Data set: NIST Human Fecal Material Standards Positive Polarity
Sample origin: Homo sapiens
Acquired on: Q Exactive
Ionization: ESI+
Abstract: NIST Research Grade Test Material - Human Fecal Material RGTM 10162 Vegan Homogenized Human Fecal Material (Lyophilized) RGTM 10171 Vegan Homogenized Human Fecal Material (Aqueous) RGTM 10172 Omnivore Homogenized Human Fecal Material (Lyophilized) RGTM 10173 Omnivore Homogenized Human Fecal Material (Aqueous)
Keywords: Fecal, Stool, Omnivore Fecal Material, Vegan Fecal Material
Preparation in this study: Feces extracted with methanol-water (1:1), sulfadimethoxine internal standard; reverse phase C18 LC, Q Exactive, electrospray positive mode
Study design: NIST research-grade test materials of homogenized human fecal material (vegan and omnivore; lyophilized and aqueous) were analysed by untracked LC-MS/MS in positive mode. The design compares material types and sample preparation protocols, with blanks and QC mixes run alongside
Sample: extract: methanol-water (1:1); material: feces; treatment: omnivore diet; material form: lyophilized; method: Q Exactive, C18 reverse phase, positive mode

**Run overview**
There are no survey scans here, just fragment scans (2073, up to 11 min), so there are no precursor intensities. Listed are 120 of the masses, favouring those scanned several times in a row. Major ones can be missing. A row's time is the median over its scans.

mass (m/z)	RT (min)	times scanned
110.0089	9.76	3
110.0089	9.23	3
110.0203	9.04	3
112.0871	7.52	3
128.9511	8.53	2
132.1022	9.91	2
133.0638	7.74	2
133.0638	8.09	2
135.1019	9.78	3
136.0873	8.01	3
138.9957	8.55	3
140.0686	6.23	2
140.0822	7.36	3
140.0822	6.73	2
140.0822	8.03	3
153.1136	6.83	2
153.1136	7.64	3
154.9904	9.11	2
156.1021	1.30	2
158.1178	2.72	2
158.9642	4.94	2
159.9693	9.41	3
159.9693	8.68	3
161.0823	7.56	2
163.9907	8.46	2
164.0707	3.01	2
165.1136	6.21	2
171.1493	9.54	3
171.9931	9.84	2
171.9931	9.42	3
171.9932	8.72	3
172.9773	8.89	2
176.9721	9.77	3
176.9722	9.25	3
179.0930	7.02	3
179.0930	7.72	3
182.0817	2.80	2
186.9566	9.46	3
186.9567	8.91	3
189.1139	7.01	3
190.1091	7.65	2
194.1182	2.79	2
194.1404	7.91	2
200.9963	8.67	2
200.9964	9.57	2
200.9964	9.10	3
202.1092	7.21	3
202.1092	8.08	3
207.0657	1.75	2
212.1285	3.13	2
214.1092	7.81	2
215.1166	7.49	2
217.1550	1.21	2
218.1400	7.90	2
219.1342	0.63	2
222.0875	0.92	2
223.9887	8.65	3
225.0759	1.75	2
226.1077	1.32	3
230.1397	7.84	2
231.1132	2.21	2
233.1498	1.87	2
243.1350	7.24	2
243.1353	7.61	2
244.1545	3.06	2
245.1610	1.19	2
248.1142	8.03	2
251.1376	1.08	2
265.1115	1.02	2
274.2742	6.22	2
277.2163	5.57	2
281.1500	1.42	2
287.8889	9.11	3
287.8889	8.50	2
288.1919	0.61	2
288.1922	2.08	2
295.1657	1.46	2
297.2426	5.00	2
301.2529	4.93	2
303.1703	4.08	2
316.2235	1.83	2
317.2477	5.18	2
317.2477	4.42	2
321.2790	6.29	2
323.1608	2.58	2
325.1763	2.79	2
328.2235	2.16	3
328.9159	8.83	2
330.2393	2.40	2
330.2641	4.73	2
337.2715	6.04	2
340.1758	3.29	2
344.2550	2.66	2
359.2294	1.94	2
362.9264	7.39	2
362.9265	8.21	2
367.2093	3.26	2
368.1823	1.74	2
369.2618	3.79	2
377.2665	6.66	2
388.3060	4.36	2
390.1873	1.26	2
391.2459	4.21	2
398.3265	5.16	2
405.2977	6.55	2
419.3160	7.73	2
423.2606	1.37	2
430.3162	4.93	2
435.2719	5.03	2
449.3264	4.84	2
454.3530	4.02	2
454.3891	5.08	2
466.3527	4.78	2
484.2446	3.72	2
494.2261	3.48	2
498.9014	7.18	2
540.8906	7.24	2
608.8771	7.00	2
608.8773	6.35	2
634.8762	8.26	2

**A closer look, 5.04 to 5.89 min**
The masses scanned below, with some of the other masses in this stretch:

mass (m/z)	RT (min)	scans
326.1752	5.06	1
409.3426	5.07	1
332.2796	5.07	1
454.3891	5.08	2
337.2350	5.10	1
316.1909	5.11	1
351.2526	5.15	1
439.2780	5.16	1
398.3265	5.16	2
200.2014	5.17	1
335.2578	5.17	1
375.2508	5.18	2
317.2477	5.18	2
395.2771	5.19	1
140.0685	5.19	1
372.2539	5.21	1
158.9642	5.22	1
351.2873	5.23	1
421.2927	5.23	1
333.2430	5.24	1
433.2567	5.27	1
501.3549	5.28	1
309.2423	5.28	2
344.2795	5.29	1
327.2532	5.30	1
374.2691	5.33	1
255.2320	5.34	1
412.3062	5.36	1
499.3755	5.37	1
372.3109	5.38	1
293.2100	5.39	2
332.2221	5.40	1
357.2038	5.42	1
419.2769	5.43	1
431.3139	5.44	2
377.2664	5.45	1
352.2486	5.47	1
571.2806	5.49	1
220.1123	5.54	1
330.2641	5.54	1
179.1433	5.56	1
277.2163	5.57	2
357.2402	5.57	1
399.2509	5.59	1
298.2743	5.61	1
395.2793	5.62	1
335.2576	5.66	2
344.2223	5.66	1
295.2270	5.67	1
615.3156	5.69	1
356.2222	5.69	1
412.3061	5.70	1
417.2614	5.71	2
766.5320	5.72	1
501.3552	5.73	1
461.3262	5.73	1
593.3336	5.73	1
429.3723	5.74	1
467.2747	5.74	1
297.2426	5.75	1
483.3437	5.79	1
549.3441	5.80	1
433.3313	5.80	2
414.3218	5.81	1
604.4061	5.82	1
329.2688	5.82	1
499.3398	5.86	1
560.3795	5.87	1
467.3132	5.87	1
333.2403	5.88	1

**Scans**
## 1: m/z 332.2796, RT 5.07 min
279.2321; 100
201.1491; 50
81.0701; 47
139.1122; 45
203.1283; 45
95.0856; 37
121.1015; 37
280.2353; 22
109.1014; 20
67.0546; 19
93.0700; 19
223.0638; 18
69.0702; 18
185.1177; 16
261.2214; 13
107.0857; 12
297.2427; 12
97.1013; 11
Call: C18H38NO4+; most likely C18H34O4 as [M+NH4]+. No structure assigned.
Fragment ions:
- 67.0546 C5H7+
- 69.0702 C5H9+
- 81.0701 C6H9+
- 93.0700 C7H9+
- 95.0856 C7H11+
- 97.1013 C7H13+
- 107.0857 C8H11+
- 109.1014 C8H13+
- 121.1015 C9H13+
- 139.1122 C9H15O+
- 201.1491 C11H21O3+
- 203.1283 C10H19O4+
- 261.2214 C18H29O+
- 279.2321 C18H31O2+ (2 H2O + NH3 lost)
- 297.2427 C18H33O3+ (H2O + NH3 lost)
Structure candidates for C18H34O4 [M+NH4]+, most likely first:
- CCCCCCC(O)CC(=O)CCCCCCCCC(=O)O (in silico) (0.05)
- 8-hydroxy-8-(3-octyloxiran-2-yl)octanoic acid, CCCCCCCCC1OC1C(O)CCCCCCC(=O)O (0.03)
- not listed (0.92)

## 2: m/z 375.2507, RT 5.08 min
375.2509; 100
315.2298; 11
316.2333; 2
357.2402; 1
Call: C21H36NaO4+; most likely C21H36O4 as [M+Na]+. No structure assigned.
Fragment ions:
- 315.2298 C19H32NaO2+ (C2H4O2 lost)
- 357.2402 C21H34NaO3+ (H2O lost)
- 375.2509 C21H36NaO4+ precursor

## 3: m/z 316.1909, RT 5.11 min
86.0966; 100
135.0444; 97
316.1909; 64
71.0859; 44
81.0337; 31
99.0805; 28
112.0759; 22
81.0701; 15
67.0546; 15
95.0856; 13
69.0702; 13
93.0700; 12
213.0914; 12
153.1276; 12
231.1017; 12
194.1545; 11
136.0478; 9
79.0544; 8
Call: The ion is C19H26NO3+. Class: Benzodioxoles.
Fragment ions:
- 67.0546 C5H7+
- 69.0702 C5H9+
- 71.0859 C5H11+
- 79.0544 C6H7+
- 81.0337 C5H5O+
- 81.0701 C6H9+
- 86.0966 C5H12N+
- 93.0700 C7H9+
- 95.0856 C7H11+
- 99.0805 C6H11O+
- 112.0759 C6H10NO+
- 135.0444 C8H7O2+
- 153.1276 C10H17O+
- 194.1545 C12H20NO+
- 213.0914 C14H13O2+
- 231.1017 C14H15O3+ (C5H11N lost)
- 316.1909 C19H26NO3+ precursor

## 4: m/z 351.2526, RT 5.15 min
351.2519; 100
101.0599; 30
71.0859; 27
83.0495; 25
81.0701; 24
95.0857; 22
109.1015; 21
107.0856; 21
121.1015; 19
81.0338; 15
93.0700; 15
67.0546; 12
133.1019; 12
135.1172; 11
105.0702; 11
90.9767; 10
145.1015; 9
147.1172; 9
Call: Best ion formula, uncertain: C21H35O4+.
Fragment ions:
- 67.0546 C5H7+
- 71.0859 C5H11+
- 81.0338 C5H5O+
- 81.0701 C6H9+
- 83.0495 C5H7O+
- 93.0700 C7H9+
- 95.0857 C7H11+
- 101.0599 C5H9O2+
- 105.0702 C8H9+
- 107.0856 C8H11+
- 109.1015 C8H13+
- 121.1015 C9H13+
- 133.1019 C10H13+
- 135.1172 C10H15+
- 145.1015 C11H13+
- 147.1172 C11H15+
- 351.2519 C21H35O4+ precursor

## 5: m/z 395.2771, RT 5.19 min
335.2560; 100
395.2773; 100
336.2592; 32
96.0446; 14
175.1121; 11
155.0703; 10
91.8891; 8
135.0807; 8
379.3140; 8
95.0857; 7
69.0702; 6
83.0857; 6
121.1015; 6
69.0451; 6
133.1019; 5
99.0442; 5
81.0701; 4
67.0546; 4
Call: C21H40NaO5+; most likely C21H40O5 as [M+Na]+. No structure assigned.
Fragment ions:
- 67.0546 C5H7+
- 69.0702 C5H9+
- 81.0701 C6H9+
- 83.0857 C6H11+
- 95.0857 C7H11+
- 99.0442 C5H7O2+
- 121.1015 C9H13+
- 133.1019 C10H13+
- 135.0807 C9H11O+
- 155.0703 C8H11O3+
- 175.1121 C12H15O+
- 335.2560 C19H36NaO3+ (C2H4O2 lost)
- 395.2773 C21H40NaO5+ precursor

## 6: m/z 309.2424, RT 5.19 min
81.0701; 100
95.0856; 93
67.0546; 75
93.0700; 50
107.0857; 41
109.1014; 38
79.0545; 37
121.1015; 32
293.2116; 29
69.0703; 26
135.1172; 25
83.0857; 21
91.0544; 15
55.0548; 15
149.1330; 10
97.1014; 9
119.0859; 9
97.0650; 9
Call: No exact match. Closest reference: Avocadyne Acetate, C#CCCCCCCCCCCCC(O)CC(O)COC(C)=O ([M+H]+ 327.2530), shifted by -18.0106 (-H2O). That gives C19H33O3+. Most simply water lost: an anhydro form, or an in-source dehydration ion of the same compound, position undetermined. Treat the relationship as a lead only.
Fragment ions:
- 55.0548 C4H7+
- 67.0546 C5H7+
- 69.0703 C5H9+
- 79.0545 C6H7+
- 81.0701 C6H9+
- 83.0857 C6H11+
- 91.0544 C7H7+
- 93.0700 C7H9+
- 95.0856 C7H11+
- 97.0650 C6H9O+
- 97.1014 C7H13+
- 107.0857 C8H11+
- 109.1014 C8H13+
- 119.0859 C9H11+
- 121.1015 C9H13+
- 135.1172 C10H15+
- 149.1330 C11H17+

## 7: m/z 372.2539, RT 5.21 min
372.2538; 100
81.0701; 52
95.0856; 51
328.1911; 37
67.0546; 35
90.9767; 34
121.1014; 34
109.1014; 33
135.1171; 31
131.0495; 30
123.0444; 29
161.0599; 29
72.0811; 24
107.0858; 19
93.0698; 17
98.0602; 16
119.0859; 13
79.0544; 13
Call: C23H34NO3+ fits the precursor's mass; [M+H]+ of C23H33NO3. Structure not assigned.
Fragment ions:
- 67.0546 C5H7+
- 72.0811 C4H10N+
- 79.0544 C6H7+
- 81.0701 C6H9+
- 93.0698 C7H9+
- 95.0856 C7H11+
- 98.0602 C5H8NO+
- 107.0858 C8H11+
- 109.1014 C8H13+
- 119.0859 C9H11+
- 121.1014 C9H13+
- 123.0444 C7H7O2+
- 131.0495 C9H7O+
- 135.1171 C10H15+
- 161.0599 C10H9O2+
- 328.1911 C20H26NO3+ (C3H8 lost)
- 372.2538 C23H34NO3+ precursor

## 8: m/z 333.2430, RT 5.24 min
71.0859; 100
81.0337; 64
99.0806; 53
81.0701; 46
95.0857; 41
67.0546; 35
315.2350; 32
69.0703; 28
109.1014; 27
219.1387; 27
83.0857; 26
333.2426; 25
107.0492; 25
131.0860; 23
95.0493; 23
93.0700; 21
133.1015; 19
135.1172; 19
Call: Level 3: related to FA 20:4, with +CO (+27.9949 Da). Ion C21H33O3+, neutral C21H32O3. The formula is firmer than the structure.
Fragment ions:
- 67.0546 C5H7+
- 69.0703 C5H9+
- 71.0859 C5H11+
- 81.0701 C6H9+
- 83.0857 C6H11+
- 93.0700 C7H9+
- 95.0493 C6H7O+
- 95.0857 C7H11+
- 99.0806 C6H11O+
- 107.0492 C7H7O+
- 109.1014 C8H13+
- 131.0860 C10H11+
- 133.1015 C10H13+
- 135.1172 C10H15+
- 333.2426 C21H33O3+ precursor

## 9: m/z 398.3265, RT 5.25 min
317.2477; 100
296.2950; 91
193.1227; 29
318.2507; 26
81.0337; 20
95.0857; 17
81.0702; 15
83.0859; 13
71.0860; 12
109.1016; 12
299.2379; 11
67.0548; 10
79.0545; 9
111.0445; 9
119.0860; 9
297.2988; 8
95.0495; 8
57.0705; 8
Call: Best ion formula, uncertain: C23H44NO4+.
Fragment ions:
- 57.0705 C4H9+
- 67.0548 C5H7+
- 71.0860 C5H11+
- 79.0545 C6H7+
- 81.0337 C5H5O+
- 81.0702 C6H9+
- 83.0859 C6H11+
- 95.0495 C6H7O+
- 95.0857 C7H11+
- 109.1016 C8H13+
- 111.0445 C6H7O2+
- 119.0860 C9H11+
- 193.1227 C12H17O2+
- 296.2950 C19H38NO+
- 299.2379 C21H31O+
- 317.2477 C21H33O2+

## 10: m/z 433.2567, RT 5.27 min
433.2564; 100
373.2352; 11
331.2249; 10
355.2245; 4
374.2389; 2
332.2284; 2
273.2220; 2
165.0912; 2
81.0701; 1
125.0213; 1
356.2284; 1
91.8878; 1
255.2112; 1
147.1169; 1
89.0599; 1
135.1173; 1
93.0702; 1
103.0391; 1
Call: C23H38NaO6+; most likely C23H38O6 as [M+Na]+. No structure assigned.
Fragment ions:
- 81.0701 C6H9+
- 93.0702 C7H9+
- 103.0391 C4H7O3+
- 125.0213 C4H6NaO3+
- 135.1173 C10H15+
- 147.1169 C11H15+
- 165.0912 C10H13O2+
- 255.2112 C19H27+
- 273.2220 C19H29O+
- 331.2249 C19H32NaO3+
- 355.2245 C21H32NaO3+ (C2H6O3 lost)
- 373.2352 C21H34NaO4+ (C2H4O2 lost)
- 433.2564 C23H38NaO6+ precursor

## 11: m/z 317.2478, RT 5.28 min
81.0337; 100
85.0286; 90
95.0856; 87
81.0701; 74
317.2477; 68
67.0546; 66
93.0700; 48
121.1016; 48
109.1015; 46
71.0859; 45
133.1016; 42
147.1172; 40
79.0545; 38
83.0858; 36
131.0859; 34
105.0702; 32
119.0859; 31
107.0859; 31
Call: The ion is C21H33O2+.
Fragment ions:
- 67.0546 C5H7+
- 71.0859 C5H11+
- 79.0545 C6H7+
- 81.0337 C5H5O+
- 81.0701 C6H9+
- 83.0858 C6H11+
- 85.0286 C4H5O2+
- 93.0700 C7H9+
- 95.0856 C7H11+
- 105.0702 C8H9+
- 107.0859 C8H11+
- 109.1015 C8H13+
- 119.0859 C9H11+
- 121.1016 C9H13+
- 131.0859 C10H11+
- 133.1016 C10H13+
- 147.1172 C11H15+
- 317.2477 C21H33O2+ precursor

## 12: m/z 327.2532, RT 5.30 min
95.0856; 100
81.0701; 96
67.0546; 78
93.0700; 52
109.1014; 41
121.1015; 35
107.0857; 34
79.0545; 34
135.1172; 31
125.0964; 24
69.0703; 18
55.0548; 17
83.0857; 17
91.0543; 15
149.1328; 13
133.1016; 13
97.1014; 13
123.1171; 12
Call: C19H35O4+; most likely C19H34O4 as [M+H]+. No structure assigned.
Fragment ions:
- 55.0548 C4H7+
- 67.0546 C5H7+
- 69.0703 C5H9+
- 79.0545 C6H7+
- 81.0701 C6H9+
- 83.0857 C6H11+
- 91.0543 C7H7+
- 93.0700 C7H9+
- 95.0856 C7H11+
- 97.1014 C7H13+
- 107.0857 C8H11+
- 109.1014 C8H13+
- 121.1015 C9H13+
- 123.1171 C9H15+
- 125.0964 C8H13O+
- 133.1016 C10H13+
- 135.1172 C10H15+
- 149.1328 C11H17+

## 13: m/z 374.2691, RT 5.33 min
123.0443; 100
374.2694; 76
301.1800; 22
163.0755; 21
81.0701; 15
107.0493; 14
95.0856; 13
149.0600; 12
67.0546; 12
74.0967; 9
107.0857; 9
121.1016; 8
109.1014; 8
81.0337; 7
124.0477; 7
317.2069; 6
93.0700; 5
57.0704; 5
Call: The ion is C23H36NO3+.
Fragment ions:
- 57.0704 C4H9+
- 67.0546 C5H7+
- 74.0967 C4H12N+
- 81.0337 C5H5O+
- 81.0701 C6H9+
- 93.0700 C7H9+
- 95.0856 C7H11+
- 107.0493 C7H7O+
- 107.0857 C8H11+
- 109.1014 C8H13+
- 121.1016 C9H13+
- 123.0443 C7H7O2+
- 149.0600 C9H9O2+
- 163.0755 C10H11O2+
- 301.1800 C19H25O3+ (C4H11N lost)
- 374.2694 C23H36NO3+ precursor

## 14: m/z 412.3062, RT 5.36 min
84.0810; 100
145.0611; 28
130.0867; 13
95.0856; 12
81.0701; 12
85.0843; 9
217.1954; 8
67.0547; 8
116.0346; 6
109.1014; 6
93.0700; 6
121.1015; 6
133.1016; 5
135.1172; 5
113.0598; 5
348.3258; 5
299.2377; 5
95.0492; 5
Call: The ion is C23H42NO5+.
Fragment ions:
- 67.0547 C5H7+
- 81.0701 C6H9+
- 93.0700 C7H9+
- 95.0492 C6H7O+
- 95.0856 C7H11+
- 109.1014 C8H13+
- 113.0598 C6H9O2+
- 121.1015 C9H13+
- 133.1016 C10H13+
- 135.1172 C10H15+
- 217.1954 C16H25+
- 299.2377 C21H31O+

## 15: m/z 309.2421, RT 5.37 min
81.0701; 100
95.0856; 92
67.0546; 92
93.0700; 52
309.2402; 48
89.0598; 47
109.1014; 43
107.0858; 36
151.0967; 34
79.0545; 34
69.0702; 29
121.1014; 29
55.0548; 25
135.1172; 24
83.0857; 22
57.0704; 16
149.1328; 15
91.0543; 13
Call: Elutes with scan 12, and the two masses fit one molecule, C19H34O4, as [M+H]+ there and [M+H-H2O]+ here. That would make the ion C19H33O3+.
Fragment ions:
- 55.0548 C4H7+
- 57.0704 C4H9+
- 67.0546 C5H7+
- 69.0702 C5H9+
- 79.0545 C6H7+
- 81.0701 C6H9+
- 83.0857 C6H11+
- 91.0543 C7H7+
- 93.0700 C7H9+
- 95.0856 C7H11+
- 107.0858 C8H11+
- 109.1014 C8H13+
- 121.1014 C9H13+
- 135.1172 C10H15+
- 149.1328 C11H17+
- 309.2402 C19H33O3+ precursor
Structure candidates for C19H34O4 [M+H-H2O]+, most likely first:
- Avocadyne Acetate, C#CCCCCCCCCCCCC(O)CC(O)COC(C)=O (0.11)
- not listed (0.89)

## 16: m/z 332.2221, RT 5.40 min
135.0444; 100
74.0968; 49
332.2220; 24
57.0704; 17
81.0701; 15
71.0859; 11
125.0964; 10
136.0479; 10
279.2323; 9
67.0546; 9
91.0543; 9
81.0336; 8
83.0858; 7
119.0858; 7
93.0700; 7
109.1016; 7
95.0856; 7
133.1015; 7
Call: Best ion formula, uncertain: C20H30NO3+. The call may need more than this one scan.
Fragment ions:
- 57.0704 C4H9+
- 67.0546 C5H7+
- 71.0859 C5H11+
- 81.0336 C5H5O+
- 81.0701 C6H9+
- 83.0858 C6H11+
- 91.0543 C7H7+
- 93.0700 C7H9+
- 95.0856 C7H11+
- 109.1016 C8H13+
- 119.0858 C9H11+
- 125.0964 C8H13O+
- 133.1015 C10H13+
- 135.0444 C8H7O2+
- 332.2220 C20H30NO3+ precursor

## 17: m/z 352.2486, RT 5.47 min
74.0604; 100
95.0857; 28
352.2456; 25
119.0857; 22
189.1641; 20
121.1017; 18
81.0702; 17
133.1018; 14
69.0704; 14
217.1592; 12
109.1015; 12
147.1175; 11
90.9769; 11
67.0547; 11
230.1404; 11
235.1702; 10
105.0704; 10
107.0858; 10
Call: C20H34NO4+; most likely C20H33NO4 as [M+H]+. No structure assigned.
Fragment ions:
- 67.0547 C5H7+
- 69.0704 C5H9+
- 74.0604 C3H8NO+
- 81.0702 C6H9+
- 95.0857 C7H11+
- 105.0704 C8H9+
- 107.0858 C8H11+
- 109.1015 C8H13+
- 119.0857 C9H11+
- 121.1017 C9H13+
- 133.1018 C10H13+
- 147.1175 C11H15+
- 189.1641 C14H21+
- 217.1592 C15H21O+
- 235.1702 C15H23O2+
- 352.2456 C20H34NO4+ precursor

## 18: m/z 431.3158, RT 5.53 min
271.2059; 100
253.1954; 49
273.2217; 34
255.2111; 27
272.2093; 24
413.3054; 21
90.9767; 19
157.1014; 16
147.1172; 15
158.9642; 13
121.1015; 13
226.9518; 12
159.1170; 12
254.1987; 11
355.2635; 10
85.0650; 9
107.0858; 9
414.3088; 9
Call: The ion is C27H43O4+.
Fragment ions:
- 85.0650 C5H9O+
- 107.0858 C8H11+
- 121.1015 C9H13+
- 147.1172 C11H15+
- 157.1014 C12H13+
- 159.1170 C12H15+
- 253.1954 C19H25+
- 255.2111 C19H27+
- 271.2059 C19H27O+
- 273.2217 C19H29O+
- 355.2635 C24H35O2+ (C3H8O2 lost)
- 413.3054 C27H41O3+ (H2O lost)

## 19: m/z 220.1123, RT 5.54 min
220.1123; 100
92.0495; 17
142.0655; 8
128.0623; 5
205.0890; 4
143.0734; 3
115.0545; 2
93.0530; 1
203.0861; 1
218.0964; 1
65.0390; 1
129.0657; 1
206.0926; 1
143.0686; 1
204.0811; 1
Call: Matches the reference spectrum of N-Phenyl-1-naphthylamine. Formula C16H13N, ion [M+H]+, structure c1ccc(Nc2cccc3ccccc23)cc1. Ambiguous: N-Phenyl-2-naphthylamine (c1ccc(Nc2ccc3ccccc3c2)cc1) fits too.
Fragment ions:
- 65.0390 C5H5+
- 92.0495 C6H6N+
- 115.0545 C9H7+
- 128.0623 C10H8+•
- 142.0655 C10H8N+ (C6H6 lost)
- 143.0734 C10H9N+•
- 203.0861 C16H11+ (NH3 lost)
- 204.0811 C15H10N+ (CH4 lost)
- 205.0890 C15H11N+•
- 220.1123 C16H14N+ precursor

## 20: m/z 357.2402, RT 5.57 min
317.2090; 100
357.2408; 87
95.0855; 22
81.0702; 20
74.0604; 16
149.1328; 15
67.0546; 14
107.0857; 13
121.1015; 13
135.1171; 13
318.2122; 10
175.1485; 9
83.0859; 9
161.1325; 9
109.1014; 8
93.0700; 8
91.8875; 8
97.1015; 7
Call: The ion is C21H34NaO3+. Possibly formed in the source.
Fragment ions:
- 67.0546 C5H7+
- 81.0702 C6H9+
- 83.0859 C6H11+
- 93.0700 C7H9+
- 95.0855 C7H11+
- 97.1015 C7H13+
- 107.0857 C8H11+
- 109.1014 C8H13+
- 121.1015 C9H13+
- 135.1171 C10H15+
- 149.1328 C11H17+
- 161.1325 C12H17+
- 175.1485 C13H19+
- 317.2090 C18H30NaO3+ (C3H4 lost)
- 357.2408 C21H34NaO3+ precursor

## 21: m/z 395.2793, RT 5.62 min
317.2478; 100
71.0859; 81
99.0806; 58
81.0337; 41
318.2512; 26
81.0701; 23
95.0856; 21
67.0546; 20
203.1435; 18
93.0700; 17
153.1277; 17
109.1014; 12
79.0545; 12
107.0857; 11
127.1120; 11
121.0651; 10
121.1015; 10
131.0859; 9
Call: C23H39O5+; most likely C23H38O5 as [M+H]+. No structure assigned. This ion alone may not settle the call.
Fragment ions:
- 67.0546 C5H7+
- 71.0859 C5H11+
- 79.0545 C6H7+
- 81.0337 C5H5O+
- 81.0701 C6H9+
- 93.0700 C7H9+
- 95.0856 C7H11+
- 99.0806 C6H11O+
- 107.0857 C8H11+
- 109.1014 C8H13+
- 121.0651 C8H9O+
- 121.1015 C9H13+
- 127.1120 C8H15O+
- 131.0859 C10H11+
- 153.1277 C10H17O+
- 203.1435 C14H19O+
- 317.2478 C21H33O2+ (C2H6O3 lost)

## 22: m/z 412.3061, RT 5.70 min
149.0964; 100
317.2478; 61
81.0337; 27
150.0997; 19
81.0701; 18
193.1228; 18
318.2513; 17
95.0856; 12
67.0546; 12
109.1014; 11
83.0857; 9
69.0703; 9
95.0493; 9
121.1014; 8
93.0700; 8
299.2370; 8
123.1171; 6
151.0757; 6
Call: Elutes with scan 21, and the two masses fit one molecule, C23H38O5, as [M+H]+ there and [M+NH4]+ here. The ion is then C23H42NO5+.
Fragment ions:
- 67.0546 C5H7+
- 69.0703 C5H9+
- 81.0337 C5H5O+
- 81.0701 C6H9+
- 83.0857 C6H11+
- 93.0700 C7H9+
- 95.0493 C6H7O+
- 95.0856 C7H11+
- 109.1014 C8H13+
- 121.1014 C9H13+
- 123.1171 C9H15+
- 149.0964 C10H13O+
- 151.0757 C9H11O2+
- 193.1228 C12H17O2+
- 299.2370 C21H31O+
- 317.2478 C21H33O2+

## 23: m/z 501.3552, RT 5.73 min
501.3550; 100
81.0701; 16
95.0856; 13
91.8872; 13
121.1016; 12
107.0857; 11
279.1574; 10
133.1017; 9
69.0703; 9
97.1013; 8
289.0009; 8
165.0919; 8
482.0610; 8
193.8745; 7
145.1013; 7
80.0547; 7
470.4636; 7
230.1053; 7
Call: C29H50NaO5+; most likely C29H50O5 as [M+Na]+. No structure assigned. This ion alone may not settle the call.
Fragment ions:
- 69.0703 C5H9+
- 81.0701 C6H9+
- 95.0856 C7H11+
- 97.1013 C7H13+
- 107.0857 C8H11+
- 121.1016 C9H13+
- 133.1017 C10H13+
- 145.1013 C11H13+
- 165.0919 C10H13O2+
- 279.1574 C14H24NaO4+
- 501.3550 C29H50NaO5+ precursor

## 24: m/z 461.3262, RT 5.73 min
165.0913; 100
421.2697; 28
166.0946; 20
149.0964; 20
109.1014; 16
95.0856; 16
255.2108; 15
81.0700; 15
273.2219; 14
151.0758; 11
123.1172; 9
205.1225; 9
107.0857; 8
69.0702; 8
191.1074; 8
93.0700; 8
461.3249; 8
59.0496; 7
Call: The ion is C28H45O5+.
Fragment ions:
- 59.0496 C3H7O+
- 69.0702 C5H9+
- 81.0700 C6H9+
- 93.0700 C7H9+
- 95.0856 C7H11+
- 107.0857 C8H11+
- 109.1014 C8H13+
- 123.1172 C9H15+
- 149.0964 C10H13O+
- 151.0758 C9H11O2+
- 165.0913 C10H13O2+
- 191.1074 C12H15O2+
- 205.1225 C13H17O2+
- 255.2108 C19H27+
- 273.2219 C19H29O+
- 461.3249 C28H45O5+ precursor
Structure candidates for C28H44O5 [M+H]+, most likely first:
- Cc1c(C)c2c(c(C)c1OC(=O)CCC(=O)O)CCC(C)(CCCC(C)CCCC(C)C)O2 (0.10)
- Cc1c(C)c2c(c(C)c1O)CCC(C)(CCCC(C)CCCC(C)CCCC(=O)C(=O)O)O2 (in silico) (0.04)
- Cc1c(C)c(C(CC(=O)O)C(=O)O)c(C)c2c1OC(C)(CCCC(C)CCCC(C)C)CC2 (0.04)
- not listed (0.82)

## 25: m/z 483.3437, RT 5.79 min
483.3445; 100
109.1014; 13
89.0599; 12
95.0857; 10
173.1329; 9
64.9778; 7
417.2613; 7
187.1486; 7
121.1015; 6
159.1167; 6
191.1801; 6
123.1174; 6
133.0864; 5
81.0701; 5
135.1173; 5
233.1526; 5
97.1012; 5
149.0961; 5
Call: Best ion formula, uncertain: C26H47N2O6+. The call may need more than this one scan.
Fragment ions:
- 81.0701 C6H9+
- 95.0857 C7H11+
- 97.1012 C7H13+
- 109.1014 C8H13+
- 121.1015 C9H13+
- 123.1174 C9H15+
- 135.1173 C10H15+
- 149.0961 C10H13O+
- 159.1167 C12H15+
- 173.1329 C13H17+
- 187.1486 C14H19+
- 191.1801 C14H23+
- 483.3445 C26H47N2O6+ precursor
Structure candidates for C26H43NO6 [M+NH4]+, most likely first:
- glycohyocholic acid, CC(CCC(=O)NCC(=O)O)C1CCC2C3C(O)C(O)C4CC(O)CCC4(C)C3CCC12C (0.09)
- CC(CCC(=O)NCC(=O)O)C1CCC2C3(O)CCC4CC(O)CCC4(C)C3CC(O)C12C (0.05)
- glycocholic acid, CC(CCC(=O)NCC(=O)O)C1CCC2C3C(O)CC4CC(O)CCC4(C)C3CC(O)C12C (0.04)
- not listed (0.82)

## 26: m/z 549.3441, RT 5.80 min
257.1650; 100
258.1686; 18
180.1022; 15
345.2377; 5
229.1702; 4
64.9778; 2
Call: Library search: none. Candidate ion formulas, none certain: C32H45N4O4+, score 0.19.

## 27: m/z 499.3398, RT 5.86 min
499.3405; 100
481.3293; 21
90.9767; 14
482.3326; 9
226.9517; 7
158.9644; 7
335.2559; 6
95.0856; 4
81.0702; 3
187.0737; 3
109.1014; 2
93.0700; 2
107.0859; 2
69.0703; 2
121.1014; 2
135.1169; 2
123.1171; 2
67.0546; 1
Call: C29H48NaO5+; most likely C29H48O5 as [M+Na]+. No structure assigned.
Fragment ions:
- 67.0546 C5H7+
- 69.0703 C5H9+
- 81.0702 C6H9+
- 93.0700 C7H9+
- 95.0856 C7H11+
- 107.0859 C8H11+
- 109.1014 C8H13+
- 121.1014 C9H13+
- 123.1171 C9H15+
- 135.1169 C10H15+
- 187.0737 C10H12NaO2+
- 335.2559 C19H36NaO3+
- 481.3293 C29H46NaO4+ (H2O lost)
- 499.3405 C29H48NaO5+ precursor
Structure candidates for C29H48O5 [M+Na]+, most likely first:
- CC1=C(C)C(=O)C(CCC(C)(O)CCCC(C)CCCC(C)CCCC(C)C(=O)O)=C(C)C1=O (0.28)
- Cc1c(C)c2c(c(C)c1O)CCC(C)(CCCC(C)CCCC(C)(O)CCCC(C)C(=O)O)O2 (in silico) (0.11)
- not listed (0.61)

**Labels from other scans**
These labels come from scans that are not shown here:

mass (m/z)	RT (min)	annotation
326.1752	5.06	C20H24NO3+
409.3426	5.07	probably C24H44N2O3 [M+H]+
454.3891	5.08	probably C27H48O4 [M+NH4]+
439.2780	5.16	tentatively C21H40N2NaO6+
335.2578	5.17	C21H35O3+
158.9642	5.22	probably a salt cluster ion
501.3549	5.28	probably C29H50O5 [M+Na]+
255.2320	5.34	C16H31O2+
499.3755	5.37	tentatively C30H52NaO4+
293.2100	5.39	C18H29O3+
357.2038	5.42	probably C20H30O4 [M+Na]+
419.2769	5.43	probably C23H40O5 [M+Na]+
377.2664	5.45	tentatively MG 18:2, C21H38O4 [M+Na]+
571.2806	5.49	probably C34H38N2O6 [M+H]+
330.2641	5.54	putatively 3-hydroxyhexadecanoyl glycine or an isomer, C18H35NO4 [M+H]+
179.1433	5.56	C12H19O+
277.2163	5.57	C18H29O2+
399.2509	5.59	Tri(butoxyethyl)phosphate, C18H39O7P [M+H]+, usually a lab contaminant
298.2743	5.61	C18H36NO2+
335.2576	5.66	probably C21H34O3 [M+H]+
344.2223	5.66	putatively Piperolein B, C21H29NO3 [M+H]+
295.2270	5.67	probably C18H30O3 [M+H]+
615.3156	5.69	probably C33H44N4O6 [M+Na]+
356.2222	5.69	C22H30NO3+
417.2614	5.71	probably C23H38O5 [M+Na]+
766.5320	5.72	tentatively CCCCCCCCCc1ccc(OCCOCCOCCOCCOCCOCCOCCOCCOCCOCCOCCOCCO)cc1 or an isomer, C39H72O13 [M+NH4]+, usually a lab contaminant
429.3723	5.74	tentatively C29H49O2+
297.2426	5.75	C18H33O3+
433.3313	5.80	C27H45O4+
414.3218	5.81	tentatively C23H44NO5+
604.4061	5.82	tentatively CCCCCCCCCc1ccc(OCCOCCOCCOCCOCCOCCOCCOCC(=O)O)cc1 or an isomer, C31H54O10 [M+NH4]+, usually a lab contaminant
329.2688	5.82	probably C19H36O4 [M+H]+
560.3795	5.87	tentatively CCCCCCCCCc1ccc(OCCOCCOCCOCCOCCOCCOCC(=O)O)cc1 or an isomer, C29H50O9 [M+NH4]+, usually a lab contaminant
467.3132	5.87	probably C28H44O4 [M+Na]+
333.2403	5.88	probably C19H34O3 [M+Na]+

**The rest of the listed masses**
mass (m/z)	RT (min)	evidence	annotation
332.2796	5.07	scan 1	probably C18H34O4 [M+NH4]+
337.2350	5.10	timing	probably [M+Na]+ of the molecule that gives 332.2796 (C18H34O4)
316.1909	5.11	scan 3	C19H26NO3+
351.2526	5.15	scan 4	tentatively C21H35O4+
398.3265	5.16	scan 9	tentatively C23H44NO4+
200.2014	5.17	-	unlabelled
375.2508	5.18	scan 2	probably C21H36O4 [M+Na]+
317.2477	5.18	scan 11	C21H33O2+
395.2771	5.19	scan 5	probably C21H40O5 [M+Na]+
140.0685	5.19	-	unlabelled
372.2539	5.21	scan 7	probably C23H33NO3 [M+H]+
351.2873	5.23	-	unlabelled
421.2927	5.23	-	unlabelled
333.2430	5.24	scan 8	C21H33O3+
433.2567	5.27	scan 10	probably C23H38O6 [M+Na]+
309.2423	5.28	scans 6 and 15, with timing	probably [M+H-H2O]+ of the molecule that gives 327.2532 (C19H34O4)
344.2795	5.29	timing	probably [M+NH4]+ of the molecule that gives 327.2532 (C19H34O4)
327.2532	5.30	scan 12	probably C19H34O4 [M+H]+
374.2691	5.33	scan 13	C23H36NO3+
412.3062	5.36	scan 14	C23H42NO5+
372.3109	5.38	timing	probably [M+NH4]+ of the molecule that gives 377.2664 (tentatively MG 18:2)
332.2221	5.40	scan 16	tentatively C20H30NO3+
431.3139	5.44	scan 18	C27H43O4+
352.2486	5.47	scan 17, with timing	probably [M+NH4]+ of the molecule that gives 357.2038 (C20H30O4)
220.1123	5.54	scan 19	putatively N-Phenyl-1-naphthylamine or an isomer, C16H13N [M+H]+, usually a lab contaminant
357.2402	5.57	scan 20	probably C21H34NaO3+
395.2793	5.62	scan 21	probably C23H38O5 [M+H]+
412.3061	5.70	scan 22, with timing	probably [M+NH4]+ of the molecule that gives 395.2793 (C23H38O5)
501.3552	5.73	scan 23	probably C29H50O5 [M+Na]+
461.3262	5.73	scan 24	C28H45O5+
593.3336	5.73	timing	probably [M+H]+ of the molecule that gives 615.3156 (C33H44N4O6)
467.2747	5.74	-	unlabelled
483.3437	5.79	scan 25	tentatively C26H47N2O6+
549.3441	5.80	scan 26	unlabelled
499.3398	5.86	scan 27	probably C29H48O5 [M+Na]+

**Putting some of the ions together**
- At 5.07 min, 2 masses probably come from one molecule, C18H34O4: 332.2796 [M+NH4]+ and 337.2350 [M+Na]+.
- At 5.30 min, 3 masses probably come from one molecule, C19H34O4: 327.2532 [M+H]+, 344.2795 [M+NH4]+ and 309.2423 [M+H-H2O]+.
- At 5.42 min, 2 masses probably come from one molecule, C20H30O4: 357.2038 [M+Na]+ and 352.2486 [M+NH4]+.
- At 5.45 min, 2 masses probably come from one molecule, tentatively MG 18:2 (C21H38O4): 377.2664 [M+Na]+ and 372.3109 [M+NH4]+.
- At 5.62 min, 2 masses probably come from one molecule, C23H38O5: 395.2793 [M+H]+ and 412.3061 [M+NH4]+.
- At 5.69 min, 2 masses probably come from one molecule, C33H44N4O6: 615.3156 [M+Na]+ and 593.3336 [M+H]+.